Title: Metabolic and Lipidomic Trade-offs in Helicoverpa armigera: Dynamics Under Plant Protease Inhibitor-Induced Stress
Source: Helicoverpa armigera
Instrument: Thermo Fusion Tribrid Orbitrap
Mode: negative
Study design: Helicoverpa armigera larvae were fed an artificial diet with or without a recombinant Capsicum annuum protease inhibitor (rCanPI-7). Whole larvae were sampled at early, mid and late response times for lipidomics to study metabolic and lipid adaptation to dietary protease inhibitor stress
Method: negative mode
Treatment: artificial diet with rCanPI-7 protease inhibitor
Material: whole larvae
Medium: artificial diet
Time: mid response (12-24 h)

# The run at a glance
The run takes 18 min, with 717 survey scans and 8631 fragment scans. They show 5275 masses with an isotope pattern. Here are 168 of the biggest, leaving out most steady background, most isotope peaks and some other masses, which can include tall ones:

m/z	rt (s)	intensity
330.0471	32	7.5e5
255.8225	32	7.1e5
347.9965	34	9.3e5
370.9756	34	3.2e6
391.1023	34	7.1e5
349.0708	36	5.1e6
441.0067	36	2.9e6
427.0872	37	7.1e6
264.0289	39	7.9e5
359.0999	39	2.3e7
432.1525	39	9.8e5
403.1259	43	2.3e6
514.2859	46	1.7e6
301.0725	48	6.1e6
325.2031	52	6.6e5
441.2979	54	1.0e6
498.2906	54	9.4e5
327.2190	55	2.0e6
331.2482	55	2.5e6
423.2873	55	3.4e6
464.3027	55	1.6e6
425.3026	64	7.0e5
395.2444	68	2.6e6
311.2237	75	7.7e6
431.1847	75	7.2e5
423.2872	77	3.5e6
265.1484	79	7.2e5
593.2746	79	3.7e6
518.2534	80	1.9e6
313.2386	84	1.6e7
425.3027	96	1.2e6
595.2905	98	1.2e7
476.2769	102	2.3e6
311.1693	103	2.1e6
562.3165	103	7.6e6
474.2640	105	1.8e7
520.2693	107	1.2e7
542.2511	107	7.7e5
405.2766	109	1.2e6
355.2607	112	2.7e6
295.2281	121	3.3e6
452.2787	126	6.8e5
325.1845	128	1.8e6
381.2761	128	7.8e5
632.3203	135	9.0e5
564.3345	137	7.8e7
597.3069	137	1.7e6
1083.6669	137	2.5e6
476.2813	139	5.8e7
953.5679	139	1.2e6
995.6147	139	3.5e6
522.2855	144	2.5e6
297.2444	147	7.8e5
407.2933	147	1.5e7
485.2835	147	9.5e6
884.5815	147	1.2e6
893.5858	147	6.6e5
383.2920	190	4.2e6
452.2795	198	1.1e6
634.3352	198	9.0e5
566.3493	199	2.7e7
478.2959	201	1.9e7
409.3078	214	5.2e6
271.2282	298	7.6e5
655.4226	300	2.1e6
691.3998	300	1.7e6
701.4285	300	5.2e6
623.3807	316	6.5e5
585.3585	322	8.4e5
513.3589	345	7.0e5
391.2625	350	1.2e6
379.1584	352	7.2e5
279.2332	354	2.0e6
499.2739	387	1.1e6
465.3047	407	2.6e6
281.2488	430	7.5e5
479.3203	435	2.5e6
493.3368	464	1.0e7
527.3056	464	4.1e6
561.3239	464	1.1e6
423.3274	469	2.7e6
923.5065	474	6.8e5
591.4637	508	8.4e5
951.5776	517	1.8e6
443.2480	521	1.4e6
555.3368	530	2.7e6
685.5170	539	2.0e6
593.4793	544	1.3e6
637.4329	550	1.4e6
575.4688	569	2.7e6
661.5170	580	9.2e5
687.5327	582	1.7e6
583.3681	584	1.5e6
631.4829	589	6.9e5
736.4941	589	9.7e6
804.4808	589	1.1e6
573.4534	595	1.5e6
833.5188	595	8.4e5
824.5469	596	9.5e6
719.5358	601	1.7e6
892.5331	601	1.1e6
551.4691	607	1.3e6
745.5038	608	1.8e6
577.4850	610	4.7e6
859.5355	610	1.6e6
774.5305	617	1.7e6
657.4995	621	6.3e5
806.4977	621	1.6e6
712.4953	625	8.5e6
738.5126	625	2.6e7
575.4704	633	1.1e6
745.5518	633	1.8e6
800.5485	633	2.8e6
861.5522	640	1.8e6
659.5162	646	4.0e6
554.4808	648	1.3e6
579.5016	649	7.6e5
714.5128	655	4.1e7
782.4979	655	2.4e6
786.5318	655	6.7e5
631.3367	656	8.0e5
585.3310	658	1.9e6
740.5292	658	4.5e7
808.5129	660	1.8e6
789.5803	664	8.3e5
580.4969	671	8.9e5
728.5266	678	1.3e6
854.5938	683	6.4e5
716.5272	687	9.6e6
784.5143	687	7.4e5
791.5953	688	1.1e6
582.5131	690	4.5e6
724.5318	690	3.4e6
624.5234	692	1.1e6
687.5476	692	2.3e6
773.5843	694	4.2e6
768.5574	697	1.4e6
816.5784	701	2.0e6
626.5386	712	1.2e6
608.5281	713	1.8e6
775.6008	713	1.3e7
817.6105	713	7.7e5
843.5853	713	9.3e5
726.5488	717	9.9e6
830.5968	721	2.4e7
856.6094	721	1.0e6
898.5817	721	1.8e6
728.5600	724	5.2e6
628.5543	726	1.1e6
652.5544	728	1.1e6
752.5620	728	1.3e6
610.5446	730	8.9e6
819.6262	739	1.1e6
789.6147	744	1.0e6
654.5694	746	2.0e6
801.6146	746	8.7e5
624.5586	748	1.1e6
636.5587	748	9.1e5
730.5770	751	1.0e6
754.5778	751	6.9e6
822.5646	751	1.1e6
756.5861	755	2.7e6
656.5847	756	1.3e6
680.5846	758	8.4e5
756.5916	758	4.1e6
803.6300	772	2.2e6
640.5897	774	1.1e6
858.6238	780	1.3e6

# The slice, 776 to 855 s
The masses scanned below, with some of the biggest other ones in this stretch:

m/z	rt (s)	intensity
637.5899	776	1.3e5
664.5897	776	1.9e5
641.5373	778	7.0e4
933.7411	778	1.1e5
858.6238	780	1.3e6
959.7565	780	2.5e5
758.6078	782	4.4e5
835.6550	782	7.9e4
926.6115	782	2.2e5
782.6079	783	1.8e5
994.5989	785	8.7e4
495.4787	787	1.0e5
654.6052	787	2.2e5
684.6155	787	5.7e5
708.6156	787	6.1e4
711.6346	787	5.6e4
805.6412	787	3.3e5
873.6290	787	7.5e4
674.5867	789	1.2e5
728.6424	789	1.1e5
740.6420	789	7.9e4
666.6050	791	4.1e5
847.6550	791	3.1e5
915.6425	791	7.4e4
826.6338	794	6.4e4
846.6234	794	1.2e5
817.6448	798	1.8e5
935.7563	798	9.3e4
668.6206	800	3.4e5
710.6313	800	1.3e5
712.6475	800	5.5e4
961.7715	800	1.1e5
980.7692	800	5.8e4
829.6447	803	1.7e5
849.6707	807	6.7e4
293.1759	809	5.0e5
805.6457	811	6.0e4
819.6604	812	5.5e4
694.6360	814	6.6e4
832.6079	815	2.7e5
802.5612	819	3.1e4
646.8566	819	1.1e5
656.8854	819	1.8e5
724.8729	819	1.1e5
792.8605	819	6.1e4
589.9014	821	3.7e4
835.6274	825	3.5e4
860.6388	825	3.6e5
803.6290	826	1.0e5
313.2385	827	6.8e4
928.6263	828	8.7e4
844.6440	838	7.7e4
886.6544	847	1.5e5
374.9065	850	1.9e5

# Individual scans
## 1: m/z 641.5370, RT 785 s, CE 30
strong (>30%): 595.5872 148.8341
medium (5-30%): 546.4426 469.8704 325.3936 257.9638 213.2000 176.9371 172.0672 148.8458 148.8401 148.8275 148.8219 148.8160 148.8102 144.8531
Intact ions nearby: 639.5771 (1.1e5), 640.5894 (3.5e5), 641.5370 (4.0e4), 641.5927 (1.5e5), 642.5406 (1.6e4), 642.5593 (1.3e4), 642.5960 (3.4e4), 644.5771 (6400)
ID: Likely inorganic or metal-containing ion. The spectrum may be mixed.

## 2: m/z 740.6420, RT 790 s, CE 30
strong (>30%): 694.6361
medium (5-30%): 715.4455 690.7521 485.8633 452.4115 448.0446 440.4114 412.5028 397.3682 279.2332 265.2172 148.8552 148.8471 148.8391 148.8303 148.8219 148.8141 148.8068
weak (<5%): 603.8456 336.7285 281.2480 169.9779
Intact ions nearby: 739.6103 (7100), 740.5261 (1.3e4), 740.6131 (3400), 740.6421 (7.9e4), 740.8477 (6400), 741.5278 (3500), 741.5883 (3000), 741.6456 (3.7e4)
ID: Mass differences fit CH2O2 to 694.6361. Tentative formulas, best first: C44H86NO7-, score 0.82. Assuming C44H86NO7-: assigned product ions: 694.6361 C43H84NO5-, 452.4115 C28H54NO3-, 440.4114 C27H54NO3-, 397.3682 C25H49O3-, 281.2480 C18H33O2-, 279.2332 C18H31O2-, 265.2172 C17H29O2-.

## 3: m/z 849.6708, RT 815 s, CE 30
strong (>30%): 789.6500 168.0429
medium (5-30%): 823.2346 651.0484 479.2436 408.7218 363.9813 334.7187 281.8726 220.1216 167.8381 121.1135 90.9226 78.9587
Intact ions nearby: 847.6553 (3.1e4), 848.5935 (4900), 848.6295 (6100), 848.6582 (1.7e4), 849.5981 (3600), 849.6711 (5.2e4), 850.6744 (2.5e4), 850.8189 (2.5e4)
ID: Likely the lipid SM 40:0;O3 (C45H93N2O7P, [M+HCOO]-). This scan alone may not settle the call.
Fragment ions:
m/z 78.9587 O3P-
m/z 168.0429 C4H11NO4P-
m/z 789.6500 C44H90N2O7P- (C2H4O2 lost)

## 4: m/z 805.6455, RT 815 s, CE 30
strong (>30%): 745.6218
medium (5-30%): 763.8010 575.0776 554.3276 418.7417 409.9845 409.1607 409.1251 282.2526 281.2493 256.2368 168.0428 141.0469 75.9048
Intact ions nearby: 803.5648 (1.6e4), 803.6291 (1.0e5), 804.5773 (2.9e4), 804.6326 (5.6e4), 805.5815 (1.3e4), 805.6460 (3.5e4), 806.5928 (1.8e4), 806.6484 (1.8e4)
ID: Fragments are those of a sphingomyelin. Mass fits SM 38:0;O2, C43H89N2O6P, as [M+HCOO]-.
Fragment ions:
m/z 168.0428 C4H11NO4P-
m/z 281.2493 C18H33O2-
m/z 745.6218 C42H86N2O6P- (C2H4O2 lost)

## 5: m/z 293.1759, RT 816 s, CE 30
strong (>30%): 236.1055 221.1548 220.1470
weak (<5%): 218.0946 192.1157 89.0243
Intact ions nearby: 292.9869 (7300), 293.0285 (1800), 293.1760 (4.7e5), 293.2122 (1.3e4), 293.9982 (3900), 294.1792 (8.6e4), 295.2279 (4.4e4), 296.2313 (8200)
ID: The ion is best explained as C17H25O4-.
Fragment ions:
m/z 220.1470 C14H20O2-•
m/z 221.1548 C14H21O2- (C3H4O2 lost)
m/z 236.1055 C13H16O4-•

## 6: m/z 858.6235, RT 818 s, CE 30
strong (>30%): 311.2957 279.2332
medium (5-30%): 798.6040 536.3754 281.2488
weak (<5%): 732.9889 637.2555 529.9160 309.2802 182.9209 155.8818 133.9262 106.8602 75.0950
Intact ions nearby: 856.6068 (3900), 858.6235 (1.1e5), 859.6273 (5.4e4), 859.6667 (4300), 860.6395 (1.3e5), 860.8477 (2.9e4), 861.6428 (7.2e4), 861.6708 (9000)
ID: PC 18:2_20:0, C46H88NO8P, [M+HCOO]-; phosphatidylcholine by its class-specific fragments.
Fragment ions:
m/z 279.2332 C18H31O2-
m/z 281.2488 C18H33O2-
m/z 309.2802 C20H37O2-
m/z 311.2957 C20H39O2-
m/z 536.3754 C27H55NO7P-
m/z 798.6040 C45H85NO8P- (C2H4O2 lost)

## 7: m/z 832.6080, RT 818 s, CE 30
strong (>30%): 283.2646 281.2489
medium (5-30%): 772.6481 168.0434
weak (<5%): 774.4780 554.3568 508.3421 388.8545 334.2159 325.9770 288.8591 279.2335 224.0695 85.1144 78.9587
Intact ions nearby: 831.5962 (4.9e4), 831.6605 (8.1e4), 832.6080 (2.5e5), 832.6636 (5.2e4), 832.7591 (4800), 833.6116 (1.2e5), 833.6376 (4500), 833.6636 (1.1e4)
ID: [M+HCOO]- of PC 36:1, C44H86NO8P.
Fragment ions:
m/z 168.0434 C4H11NO4P-
m/z 281.2489 C18H33O2-
m/z 283.2646 C18H35O2-

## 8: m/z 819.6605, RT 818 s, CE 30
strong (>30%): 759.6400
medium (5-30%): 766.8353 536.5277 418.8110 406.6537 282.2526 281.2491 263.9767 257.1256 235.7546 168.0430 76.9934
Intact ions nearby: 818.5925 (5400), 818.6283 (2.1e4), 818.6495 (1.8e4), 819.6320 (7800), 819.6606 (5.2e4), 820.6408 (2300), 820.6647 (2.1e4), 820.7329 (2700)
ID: sphingomyelin; SM 39:0;O2; C44H91N2O6P; [M+HCOO]-.
Fragment ions:
m/z 168.0430 C4H11NO4P-
m/z 281.2491 C18H33O2-
m/z 759.6400 C43H88N2O6P- (C2H4O2 lost)

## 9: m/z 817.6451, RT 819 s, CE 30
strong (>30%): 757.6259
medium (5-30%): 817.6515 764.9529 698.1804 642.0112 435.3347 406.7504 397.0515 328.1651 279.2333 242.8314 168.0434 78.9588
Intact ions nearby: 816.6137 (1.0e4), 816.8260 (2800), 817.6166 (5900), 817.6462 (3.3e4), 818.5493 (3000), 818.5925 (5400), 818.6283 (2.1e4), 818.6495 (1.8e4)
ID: Fragments are those of a sphingomyelin. Mass fits SM 39:1;O2, C44H89N2O6P, as [M+HCOO]-.
Fragment ions:
m/z 78.9588 O3P-
m/z 168.0434 C4H11NO4P-
m/z 279.2333 C18H31O2-
m/z 757.6259 C43H86N2O6P- (C2H4O2 lost)
m/z 817.6515 C45H90N2O8P- precursor

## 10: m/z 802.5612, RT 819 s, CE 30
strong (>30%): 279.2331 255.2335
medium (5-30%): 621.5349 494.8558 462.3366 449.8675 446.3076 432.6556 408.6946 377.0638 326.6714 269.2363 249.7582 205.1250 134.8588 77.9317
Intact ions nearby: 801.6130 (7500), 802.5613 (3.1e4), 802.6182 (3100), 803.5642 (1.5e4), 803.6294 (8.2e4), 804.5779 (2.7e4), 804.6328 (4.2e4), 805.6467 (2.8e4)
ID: [M+HCOO]- of PC 34:2, C42H80NO8P.
Fragment ions:
m/z 255.2335 C16H31O2-
m/z 279.2331 C18H31O2-
m/z 377.0638 C14H18O10P-
m/z 462.3366 C24H49NO5P-

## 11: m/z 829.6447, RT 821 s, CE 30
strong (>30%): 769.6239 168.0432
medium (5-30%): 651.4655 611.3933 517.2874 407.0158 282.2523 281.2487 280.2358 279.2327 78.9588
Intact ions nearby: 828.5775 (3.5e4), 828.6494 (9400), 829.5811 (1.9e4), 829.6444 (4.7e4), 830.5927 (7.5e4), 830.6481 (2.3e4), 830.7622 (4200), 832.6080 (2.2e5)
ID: sphingomyelin; SM 40:2;O2; C45H89N2O6P; [M+HCOO]-.
Fragment ions:
m/z 78.9588 O3P-
m/z 168.0432 C4H11NO4P-
m/z 279.2327 C18H31O2-
m/z 281.2487 C18H33O2-
m/z 769.6239 C44H86N2O6P- (C2H4O2 lost)

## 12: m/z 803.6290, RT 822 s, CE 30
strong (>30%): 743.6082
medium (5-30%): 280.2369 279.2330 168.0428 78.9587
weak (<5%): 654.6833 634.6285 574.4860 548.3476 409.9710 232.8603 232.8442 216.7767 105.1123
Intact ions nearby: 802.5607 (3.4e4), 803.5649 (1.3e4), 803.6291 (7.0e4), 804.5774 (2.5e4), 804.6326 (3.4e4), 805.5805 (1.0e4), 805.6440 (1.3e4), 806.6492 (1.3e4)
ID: sphingomyelin; SM 38:1;O2; C43H87N2O6P; [M+HCOO]-. Only the total of carbons and double bonds is known.
Fragment ions:
m/z 78.9587 O3P-
m/z 168.0428 C4H11NO4P-
m/z 279.2330 C18H31O2-
m/z 743.6082 C42H84N2O6P- (C2H4O2 lost)

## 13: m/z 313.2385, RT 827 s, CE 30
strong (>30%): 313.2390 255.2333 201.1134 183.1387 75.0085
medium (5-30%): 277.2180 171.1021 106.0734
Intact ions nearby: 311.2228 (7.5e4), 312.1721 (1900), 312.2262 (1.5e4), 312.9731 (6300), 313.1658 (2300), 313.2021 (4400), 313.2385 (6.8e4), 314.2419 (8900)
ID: Ion formula C18H33O4-; adduct and structure open. Class: Fatty Acyls. Possibly formed in the source.
Fragment ions:
m/z 75.0085 C2H3O3-
m/z 171.1021 C9H15O3-
m/z 183.1387 C11H19O2-
m/z 201.1134 C10H17O4-
m/z 255.2333 C16H31O2- (C2H2O2 lost)
m/z 277.2180 C18H29O2- (2 H2O lost)
m/z 313.2390 C18H33O4- precursor

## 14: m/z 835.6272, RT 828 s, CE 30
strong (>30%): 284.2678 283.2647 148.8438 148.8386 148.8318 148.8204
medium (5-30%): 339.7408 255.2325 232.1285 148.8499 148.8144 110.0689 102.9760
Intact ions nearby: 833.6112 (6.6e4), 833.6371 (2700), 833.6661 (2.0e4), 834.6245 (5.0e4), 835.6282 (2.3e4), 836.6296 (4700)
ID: Ion formula C45H89NO10P-; adduct and structure open. What was isolated is the M+1 isotope of that ion.

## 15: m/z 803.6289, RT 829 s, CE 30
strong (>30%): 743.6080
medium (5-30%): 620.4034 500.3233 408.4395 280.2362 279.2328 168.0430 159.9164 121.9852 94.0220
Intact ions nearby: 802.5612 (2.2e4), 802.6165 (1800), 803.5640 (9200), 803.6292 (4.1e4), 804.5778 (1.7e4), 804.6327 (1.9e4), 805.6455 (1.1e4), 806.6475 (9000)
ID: sphingomyelin; SM 38:1;O2; C43H87N2O6P; [M+HCOO]-.
Fragment ions:
m/z 168.0430 C4H11NO4P-
m/z 279.2328 C18H31O2-
m/z 743.6080 C42H84N2O6P- (C2H4O2 lost)

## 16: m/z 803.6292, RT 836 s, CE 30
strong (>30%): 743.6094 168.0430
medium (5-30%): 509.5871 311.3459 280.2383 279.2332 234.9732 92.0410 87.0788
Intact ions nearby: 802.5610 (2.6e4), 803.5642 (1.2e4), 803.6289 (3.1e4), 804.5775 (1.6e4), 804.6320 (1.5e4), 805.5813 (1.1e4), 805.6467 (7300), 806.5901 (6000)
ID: Level 3: SM 38:1;O2 | C43H87N2O6P | [M+HCOO]-.
Fragment ions:
m/z 168.0430 C4H11NO4P-
m/z 279.2332 C18H31O2-
m/z 743.6094 C42H84N2O6P- (C2H4O2 lost)

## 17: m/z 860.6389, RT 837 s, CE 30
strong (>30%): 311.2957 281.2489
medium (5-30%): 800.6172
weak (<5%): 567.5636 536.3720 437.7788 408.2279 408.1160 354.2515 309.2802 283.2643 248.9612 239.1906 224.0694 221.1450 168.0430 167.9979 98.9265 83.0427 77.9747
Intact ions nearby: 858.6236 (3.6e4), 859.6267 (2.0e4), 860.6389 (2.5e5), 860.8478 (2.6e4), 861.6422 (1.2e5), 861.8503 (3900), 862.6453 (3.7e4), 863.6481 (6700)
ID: Lipid: PC 18:1_20:0 (C46H90NO8P, [M+HCOO]-).
Fragment ions:
m/z 281.2489 C18H33O2-
m/z 283.2643 C18H35O2-
m/z 311.2957 C20H39O2-
m/z 800.6172 C45H87NO8P- (C2H4O2 lost)

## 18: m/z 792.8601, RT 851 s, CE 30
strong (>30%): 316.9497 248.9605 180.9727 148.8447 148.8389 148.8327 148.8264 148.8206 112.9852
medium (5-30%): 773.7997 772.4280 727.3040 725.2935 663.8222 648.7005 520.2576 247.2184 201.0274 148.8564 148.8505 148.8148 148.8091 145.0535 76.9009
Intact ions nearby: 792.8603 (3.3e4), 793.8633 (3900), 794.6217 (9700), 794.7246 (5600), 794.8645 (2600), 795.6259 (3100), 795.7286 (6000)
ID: Likely salt cluster ion: C12O12F18Na5-.

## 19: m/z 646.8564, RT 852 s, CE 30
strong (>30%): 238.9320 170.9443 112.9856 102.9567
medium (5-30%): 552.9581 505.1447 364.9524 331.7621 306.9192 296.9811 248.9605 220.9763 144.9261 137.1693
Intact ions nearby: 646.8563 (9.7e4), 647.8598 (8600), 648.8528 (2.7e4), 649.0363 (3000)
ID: Likely inorganic or metal-containing ion.

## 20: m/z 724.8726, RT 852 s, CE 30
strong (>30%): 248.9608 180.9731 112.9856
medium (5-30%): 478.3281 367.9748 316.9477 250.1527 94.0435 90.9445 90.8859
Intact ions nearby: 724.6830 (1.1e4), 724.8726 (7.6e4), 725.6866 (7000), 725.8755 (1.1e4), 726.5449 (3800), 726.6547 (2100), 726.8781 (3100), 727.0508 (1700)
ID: Likely salt cluster ion: C11H7O18F6Na8-.

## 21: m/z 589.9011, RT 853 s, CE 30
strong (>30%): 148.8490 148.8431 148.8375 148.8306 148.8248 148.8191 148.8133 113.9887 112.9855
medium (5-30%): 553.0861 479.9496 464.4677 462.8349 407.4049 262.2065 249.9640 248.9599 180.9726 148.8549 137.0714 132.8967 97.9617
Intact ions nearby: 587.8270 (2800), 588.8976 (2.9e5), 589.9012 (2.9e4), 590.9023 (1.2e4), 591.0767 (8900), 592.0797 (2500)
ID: Likely inorganic or metal-containing ion.

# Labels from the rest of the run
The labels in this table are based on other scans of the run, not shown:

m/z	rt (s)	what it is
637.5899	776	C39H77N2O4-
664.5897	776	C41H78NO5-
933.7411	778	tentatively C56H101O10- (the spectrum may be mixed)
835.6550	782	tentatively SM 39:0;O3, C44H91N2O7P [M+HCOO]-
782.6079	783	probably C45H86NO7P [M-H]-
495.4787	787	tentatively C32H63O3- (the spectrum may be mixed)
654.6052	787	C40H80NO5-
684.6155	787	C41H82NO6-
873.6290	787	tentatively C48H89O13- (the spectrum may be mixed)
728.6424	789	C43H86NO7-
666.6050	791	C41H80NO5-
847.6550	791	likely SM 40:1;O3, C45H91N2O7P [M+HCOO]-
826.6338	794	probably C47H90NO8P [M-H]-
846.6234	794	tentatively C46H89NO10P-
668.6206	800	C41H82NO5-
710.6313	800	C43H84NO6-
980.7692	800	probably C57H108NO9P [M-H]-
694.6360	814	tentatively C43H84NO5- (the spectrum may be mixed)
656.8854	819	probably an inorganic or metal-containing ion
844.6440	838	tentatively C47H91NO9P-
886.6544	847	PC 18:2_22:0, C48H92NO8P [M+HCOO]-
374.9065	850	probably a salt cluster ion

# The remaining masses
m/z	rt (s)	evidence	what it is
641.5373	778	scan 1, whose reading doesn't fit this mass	unlabelled
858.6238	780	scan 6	PC 18:2_20:0, C46H88NO8P [M+HCOO]-
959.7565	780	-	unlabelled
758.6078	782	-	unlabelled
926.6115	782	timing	probably [M+HCOO+HCOONa]- of the molecule that gives 858.6238 (PC 18:2_20:0)
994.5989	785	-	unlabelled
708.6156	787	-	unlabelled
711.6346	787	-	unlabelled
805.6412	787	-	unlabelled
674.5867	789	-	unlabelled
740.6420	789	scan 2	unlabelled
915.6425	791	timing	probably [M+HCOO+HCOONa]- of the molecule that gives 847.6550 (likely SM 40:1;O3)
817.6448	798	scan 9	SM 39:1;O2, C44H89N2O6P [M+HCOO]-
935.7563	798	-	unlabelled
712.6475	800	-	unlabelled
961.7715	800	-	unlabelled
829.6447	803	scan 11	SM 40:2;O2, C45H89N2O6P [M+HCOO]-
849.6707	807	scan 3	likely SM 40:0;O3, C45H93N2O7P [M+HCOO]-
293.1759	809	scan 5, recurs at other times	C17H25O4- (perhaps background, or a peak's tail)
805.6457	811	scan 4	SM 38:0;O2, C43H89N2O6P [M+HCOO]-
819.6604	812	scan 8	SM 39:0;O2, C44H91N2O6P [M+HCOO]-
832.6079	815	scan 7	PC 36:1, C44H86NO8P [M+HCOO]-
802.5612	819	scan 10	PC 34:2, C42H80NO8P [M+HCOO]-
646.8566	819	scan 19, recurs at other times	probably an inorganic or metal-containing ion (perhaps background, or a peak's tail)
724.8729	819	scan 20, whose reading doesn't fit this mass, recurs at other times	unlabelled (perhaps background, or a peak's tail)
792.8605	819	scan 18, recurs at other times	probably a salt cluster ion (perhaps background, or a peak's tail)
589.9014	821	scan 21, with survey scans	probably an isotope peak of 588.8978
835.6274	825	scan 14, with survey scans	probably an isotope peak of 834.6243
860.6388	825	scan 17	PC 18:1_20:0, C46H90NO8P [M+HCOO]-
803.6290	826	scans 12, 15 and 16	SM 38:1;O2, C43H87N2O6P [M+HCOO]-
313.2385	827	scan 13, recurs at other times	C18H33O4- (perhaps background, or a peak's tail)
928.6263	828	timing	probably [M+HCOO+HCOONa]- of the molecule that gives 860.6388 (PC 18:1_20:0)

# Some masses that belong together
- At 780 s, 2 masses probably come from one molecule, PC 18:2_20:0 (C46H88NO8P): 858.6238 [M+HCOO]- and 926.6115 [M+HCOO+HCOONa]-.
- At 791 s, 2 masses probably come from one molecule, likely SM 40:1;O3 (C45H91N2O7P): 847.6550 [M+HCOO]- and 915.6425 [M+HCOO+HCOONa]-.
- At 825 s, 2 masses probably come from one molecule, PC 18:1_20:0 (C46H90NO8P): 860.6388 [M+HCOO]- and 928.6263 [M+HCOO+HCOONa]-.